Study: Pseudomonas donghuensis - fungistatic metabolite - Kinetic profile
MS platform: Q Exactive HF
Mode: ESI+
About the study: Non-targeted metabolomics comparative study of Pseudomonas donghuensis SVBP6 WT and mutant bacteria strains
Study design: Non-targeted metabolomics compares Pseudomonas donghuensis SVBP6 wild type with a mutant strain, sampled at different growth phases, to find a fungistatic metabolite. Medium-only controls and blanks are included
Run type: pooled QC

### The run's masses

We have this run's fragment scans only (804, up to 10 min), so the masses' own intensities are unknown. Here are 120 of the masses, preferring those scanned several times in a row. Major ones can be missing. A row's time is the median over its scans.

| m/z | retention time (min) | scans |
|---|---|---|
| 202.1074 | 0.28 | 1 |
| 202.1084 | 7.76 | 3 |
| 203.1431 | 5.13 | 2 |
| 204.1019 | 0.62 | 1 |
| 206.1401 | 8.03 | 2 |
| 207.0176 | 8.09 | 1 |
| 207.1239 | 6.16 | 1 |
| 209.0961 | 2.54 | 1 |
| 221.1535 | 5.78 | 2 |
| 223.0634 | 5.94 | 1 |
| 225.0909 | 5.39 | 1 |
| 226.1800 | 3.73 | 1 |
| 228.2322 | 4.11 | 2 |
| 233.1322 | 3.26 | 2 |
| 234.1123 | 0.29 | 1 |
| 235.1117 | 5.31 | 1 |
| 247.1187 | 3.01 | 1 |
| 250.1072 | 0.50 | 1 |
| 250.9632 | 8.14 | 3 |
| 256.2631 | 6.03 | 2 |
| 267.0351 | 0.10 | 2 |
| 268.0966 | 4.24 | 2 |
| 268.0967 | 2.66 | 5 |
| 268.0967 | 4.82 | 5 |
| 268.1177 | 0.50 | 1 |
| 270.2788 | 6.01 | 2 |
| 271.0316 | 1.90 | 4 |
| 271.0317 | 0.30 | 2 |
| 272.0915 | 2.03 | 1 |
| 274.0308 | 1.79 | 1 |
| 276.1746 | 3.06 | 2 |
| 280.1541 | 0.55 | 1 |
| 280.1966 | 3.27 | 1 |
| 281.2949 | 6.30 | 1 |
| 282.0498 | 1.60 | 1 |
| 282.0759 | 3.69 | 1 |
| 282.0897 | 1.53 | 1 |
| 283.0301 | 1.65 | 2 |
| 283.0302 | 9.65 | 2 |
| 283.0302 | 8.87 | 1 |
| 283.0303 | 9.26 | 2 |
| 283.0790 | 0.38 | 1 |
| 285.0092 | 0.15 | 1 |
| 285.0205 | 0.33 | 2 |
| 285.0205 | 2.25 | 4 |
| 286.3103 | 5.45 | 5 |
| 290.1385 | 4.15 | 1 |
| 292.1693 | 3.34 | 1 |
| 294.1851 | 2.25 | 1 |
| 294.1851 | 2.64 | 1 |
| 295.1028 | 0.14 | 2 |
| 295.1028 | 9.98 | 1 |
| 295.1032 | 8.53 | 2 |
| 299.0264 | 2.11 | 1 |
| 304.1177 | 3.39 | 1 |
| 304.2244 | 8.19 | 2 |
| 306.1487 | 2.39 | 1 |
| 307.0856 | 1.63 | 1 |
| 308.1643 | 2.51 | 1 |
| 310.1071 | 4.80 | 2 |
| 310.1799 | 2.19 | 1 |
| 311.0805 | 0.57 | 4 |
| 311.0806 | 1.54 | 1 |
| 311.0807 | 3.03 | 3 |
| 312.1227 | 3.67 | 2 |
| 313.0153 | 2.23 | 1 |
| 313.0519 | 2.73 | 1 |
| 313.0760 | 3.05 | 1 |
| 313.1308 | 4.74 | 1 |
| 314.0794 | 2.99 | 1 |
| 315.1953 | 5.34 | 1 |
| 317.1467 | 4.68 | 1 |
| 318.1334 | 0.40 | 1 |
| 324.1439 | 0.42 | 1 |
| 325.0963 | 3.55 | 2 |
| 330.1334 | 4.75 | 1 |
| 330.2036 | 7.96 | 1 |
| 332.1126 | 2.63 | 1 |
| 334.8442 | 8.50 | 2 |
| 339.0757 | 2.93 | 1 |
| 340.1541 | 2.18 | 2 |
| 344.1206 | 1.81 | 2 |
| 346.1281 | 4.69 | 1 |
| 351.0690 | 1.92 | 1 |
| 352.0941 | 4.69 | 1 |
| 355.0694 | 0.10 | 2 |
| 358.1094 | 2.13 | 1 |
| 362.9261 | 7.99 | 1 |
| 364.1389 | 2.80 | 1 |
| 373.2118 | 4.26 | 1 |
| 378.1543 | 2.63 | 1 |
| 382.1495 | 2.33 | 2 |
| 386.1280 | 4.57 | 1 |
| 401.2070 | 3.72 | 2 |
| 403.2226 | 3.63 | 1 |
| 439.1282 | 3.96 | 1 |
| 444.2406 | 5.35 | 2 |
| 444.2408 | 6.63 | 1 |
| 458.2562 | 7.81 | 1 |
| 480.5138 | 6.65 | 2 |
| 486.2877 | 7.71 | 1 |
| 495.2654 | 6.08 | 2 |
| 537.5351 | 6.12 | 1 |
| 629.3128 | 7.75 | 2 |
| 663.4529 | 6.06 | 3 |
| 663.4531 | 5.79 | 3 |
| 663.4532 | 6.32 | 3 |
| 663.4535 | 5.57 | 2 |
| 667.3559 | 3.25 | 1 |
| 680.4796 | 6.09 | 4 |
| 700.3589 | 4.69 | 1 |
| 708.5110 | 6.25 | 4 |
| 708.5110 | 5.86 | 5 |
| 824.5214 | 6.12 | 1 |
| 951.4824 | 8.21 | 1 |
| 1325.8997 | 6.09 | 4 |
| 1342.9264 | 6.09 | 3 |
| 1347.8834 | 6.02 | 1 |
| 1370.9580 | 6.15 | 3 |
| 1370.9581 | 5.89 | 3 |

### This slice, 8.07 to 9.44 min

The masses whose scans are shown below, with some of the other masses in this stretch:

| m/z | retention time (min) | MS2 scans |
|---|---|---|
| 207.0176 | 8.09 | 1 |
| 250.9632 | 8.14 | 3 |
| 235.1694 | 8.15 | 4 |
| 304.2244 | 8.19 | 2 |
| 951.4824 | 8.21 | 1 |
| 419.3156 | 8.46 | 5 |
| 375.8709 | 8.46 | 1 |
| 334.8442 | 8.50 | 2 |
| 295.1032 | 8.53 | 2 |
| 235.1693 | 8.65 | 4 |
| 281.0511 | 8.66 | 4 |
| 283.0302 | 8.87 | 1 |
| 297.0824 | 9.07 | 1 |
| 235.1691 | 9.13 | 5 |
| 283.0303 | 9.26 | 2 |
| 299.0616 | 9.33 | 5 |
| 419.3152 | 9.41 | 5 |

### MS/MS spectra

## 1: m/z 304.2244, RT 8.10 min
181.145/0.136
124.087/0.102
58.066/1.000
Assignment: C15H26N7+; most likely C15H25N7 as [M+H]+. No structure assigned. Estimated probability 0.78.
Peaks:
58.066 C3H8N+
124.087 C6H10N3+
181.145 C9H17N4+

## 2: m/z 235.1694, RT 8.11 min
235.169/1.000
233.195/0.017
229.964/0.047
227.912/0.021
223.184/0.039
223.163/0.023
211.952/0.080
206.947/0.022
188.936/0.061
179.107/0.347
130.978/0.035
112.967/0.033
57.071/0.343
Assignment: Tentatively 3,5-Ditert-butyl-4-hydroxybenzaldehyde, CC(C)(C)c1cc(C=O)cc(C(C)(C)C)c1O or a related isomer (C15H22O2, [M+H]+). Estimated probability 0.60.
Ranked candidates for C15H22O2 [M+H]+:
3,5-Ditert-butyl-4-hydroxybenzaldehyde, CC(C)(C)c1cc(C=O)cc(C(C)(C)C)c1O (39%)
3,5-Di-tert-butylsalicylaldehyde, CC(C)(C)c1cc(C=O)c(O)c(C(C)(C)C)c1 (10%)
none of these (51%)
Peaks:
57.071 C4H9+
179.107 C11H15O2+ loss of C4H8
235.169 precursor

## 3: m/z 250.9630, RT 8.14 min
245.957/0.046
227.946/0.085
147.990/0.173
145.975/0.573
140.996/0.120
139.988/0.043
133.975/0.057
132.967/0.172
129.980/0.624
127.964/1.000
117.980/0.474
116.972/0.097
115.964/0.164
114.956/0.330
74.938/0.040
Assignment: Likely inorganic or metal-containing ion. Estimated probability 0.80.

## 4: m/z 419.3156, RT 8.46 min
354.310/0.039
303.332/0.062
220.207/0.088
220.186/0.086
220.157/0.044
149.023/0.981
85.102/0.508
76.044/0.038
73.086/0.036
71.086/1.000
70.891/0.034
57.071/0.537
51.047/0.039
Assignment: C26H43O4+; most likely C26H42O4 as [M+H]+. No structure assigned. Estimated probability 0.97. Class: Benzene and substituted derivatives.
Peaks:
57.071 C4H9+
71.086 C5H11+
85.102 C6H13+
149.023 C8H5O3+

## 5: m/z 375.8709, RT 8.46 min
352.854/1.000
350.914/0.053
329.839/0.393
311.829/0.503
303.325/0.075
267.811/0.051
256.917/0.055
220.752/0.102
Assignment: Likely inorganic or metal-containing ion. Estimated probability 0.80.

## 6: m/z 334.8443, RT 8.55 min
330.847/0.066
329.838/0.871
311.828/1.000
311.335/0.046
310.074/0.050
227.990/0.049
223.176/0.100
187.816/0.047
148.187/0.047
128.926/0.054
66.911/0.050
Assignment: Likely inorganic or metal-containing ion. Estimated probability 0.80.

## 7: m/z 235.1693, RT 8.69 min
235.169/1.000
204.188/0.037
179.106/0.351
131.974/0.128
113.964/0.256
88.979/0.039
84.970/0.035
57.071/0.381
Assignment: [M+H]+ of C15H22O2, probably 3,5-Ditert-butyl-4-hydroxybenzaldehyde, CC(C)(C)c1cc(C=O)cc(C(C)(C)C)c1O. Estimated probability 0.81.
Ranked candidates for C15H22O2 [M+H]+:
3,5-Ditert-butyl-4-hydroxybenzaldehyde, CC(C)(C)c1cc(C=O)cc(C(C)(C)C)c1O (81%)
3,5-Di-tert-butylsalicylaldehyde, CC(C)(C)c1cc(C=O)c(O)c(C(C)(C)C)c1 (9%)
none of these (10%)
Peaks:
57.071 C4H9+ (*C(C)(C)C)
179.106 C11H15O2+ (*c1cc(C=O)cc(C(C)(C)C)c1O)
235.169 precursor

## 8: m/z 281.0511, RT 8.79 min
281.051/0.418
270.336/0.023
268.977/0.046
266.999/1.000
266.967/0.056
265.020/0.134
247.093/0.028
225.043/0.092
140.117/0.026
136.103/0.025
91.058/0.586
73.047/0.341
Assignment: Likely siloxane background ion. Estimated probability 0.95.

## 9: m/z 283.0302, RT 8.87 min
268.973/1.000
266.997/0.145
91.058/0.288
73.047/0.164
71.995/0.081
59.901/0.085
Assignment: Likely inorganic or metal-containing ion. Estimated probability 0.80.

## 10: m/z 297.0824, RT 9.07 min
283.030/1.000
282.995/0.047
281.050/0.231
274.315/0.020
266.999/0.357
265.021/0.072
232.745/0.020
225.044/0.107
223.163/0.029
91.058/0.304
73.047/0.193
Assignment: Reads as iron adduct ion (FeC10H25O4S+). Estimated probability 0.68.

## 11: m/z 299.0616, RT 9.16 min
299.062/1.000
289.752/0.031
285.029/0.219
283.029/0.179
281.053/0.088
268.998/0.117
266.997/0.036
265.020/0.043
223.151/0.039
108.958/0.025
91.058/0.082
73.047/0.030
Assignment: Likely metal adduct ion. Estimated probability 0.52.

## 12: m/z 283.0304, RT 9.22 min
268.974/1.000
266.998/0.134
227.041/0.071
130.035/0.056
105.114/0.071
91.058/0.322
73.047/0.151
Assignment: Likely inorganic or metal-containing ion. Estimated probability 0.80.

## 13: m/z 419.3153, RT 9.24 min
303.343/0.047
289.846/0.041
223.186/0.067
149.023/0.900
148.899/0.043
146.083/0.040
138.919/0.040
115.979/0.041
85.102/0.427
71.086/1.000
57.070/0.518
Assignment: C26H43O4+; most likely C26H42O4 as [M+H]+. No structure assigned. Estimated probability 0.97. Class: Benzene and substituted derivatives.
Peaks:
57.070 C4H9+
71.086 C5H11+
85.102 C6H13+
149.023 C8H5O3+

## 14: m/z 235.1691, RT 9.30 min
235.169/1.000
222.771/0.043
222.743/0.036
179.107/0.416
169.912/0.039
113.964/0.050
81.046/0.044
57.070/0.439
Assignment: Tentatively 3,5-Ditert-butyl-4-hydroxybenzaldehyde, CC(C)(C)c1cc(C=O)cc(C(C)(C)C)c1O (C15H22O2, [M+H]+). Estimated probability 0.53.
Ranked candidates for C15H22O2 [M+H]+:
3,5-Ditert-butyl-4-hydroxybenzaldehyde, CC(C)(C)c1cc(C=O)cc(C(C)(C)C)c1O (53%)
3,5-Di-tert-butylsalicylaldehyde, CC(C)(C)c1cc(C=O)c(O)c(C(C)(C)C)c1 (9%)
none of these (38%)
Peaks:
57.070 C4H9+
179.107 C11H15O2+ loss of C4H8
235.169 precursor

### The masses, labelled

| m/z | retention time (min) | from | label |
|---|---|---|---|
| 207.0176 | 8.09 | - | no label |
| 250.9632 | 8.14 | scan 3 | probably an inorganic or metal-containing ion |
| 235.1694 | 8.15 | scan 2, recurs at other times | tentatively 3,5-Ditert-butyl-4-hydroxybenzaldehyde or an isomer, C15H22O2 [M+H]+, usually a lab contaminant (perhaps background, or a peak's tail) |
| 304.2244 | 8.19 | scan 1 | probably C15H25N7 [M+H]+ |
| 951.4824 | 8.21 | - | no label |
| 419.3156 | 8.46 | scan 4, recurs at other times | probably C26H42O4 [M+H]+ (perhaps background, or a peak's tail) |
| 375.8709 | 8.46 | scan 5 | probably an inorganic or metal-containing ion |
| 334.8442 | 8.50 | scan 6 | probably an inorganic or metal-containing ion |
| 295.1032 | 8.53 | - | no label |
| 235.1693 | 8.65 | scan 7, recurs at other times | likely 3,5-Ditert-butyl-4-hydroxybenzaldehyde, C15H22O2 [M+H]+, usually a lab contaminant (perhaps background, or a peak's tail) |
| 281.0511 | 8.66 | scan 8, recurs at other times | probably a siloxane background ion (perhaps background, or a peak's tail) |
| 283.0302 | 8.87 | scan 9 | probably an inorganic or metal-containing ion |
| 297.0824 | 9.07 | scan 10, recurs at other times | probably an iron adduct ion (perhaps background, or a peak's tail) |
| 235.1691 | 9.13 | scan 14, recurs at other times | tentatively 3,5-Ditert-butyl-4-hydroxybenzaldehyde, C15H22O2 [M+H]+, usually a lab contaminant (perhaps background, or a peak's tail) |
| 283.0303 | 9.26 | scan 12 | probably an inorganic or metal-containing ion |
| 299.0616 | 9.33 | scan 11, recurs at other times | probably a metal adduct ion (perhaps background, or a peak's tail) |
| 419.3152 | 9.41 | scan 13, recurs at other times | probably C26H42O4 [M+H]+ (perhaps background, or a peak's tail) |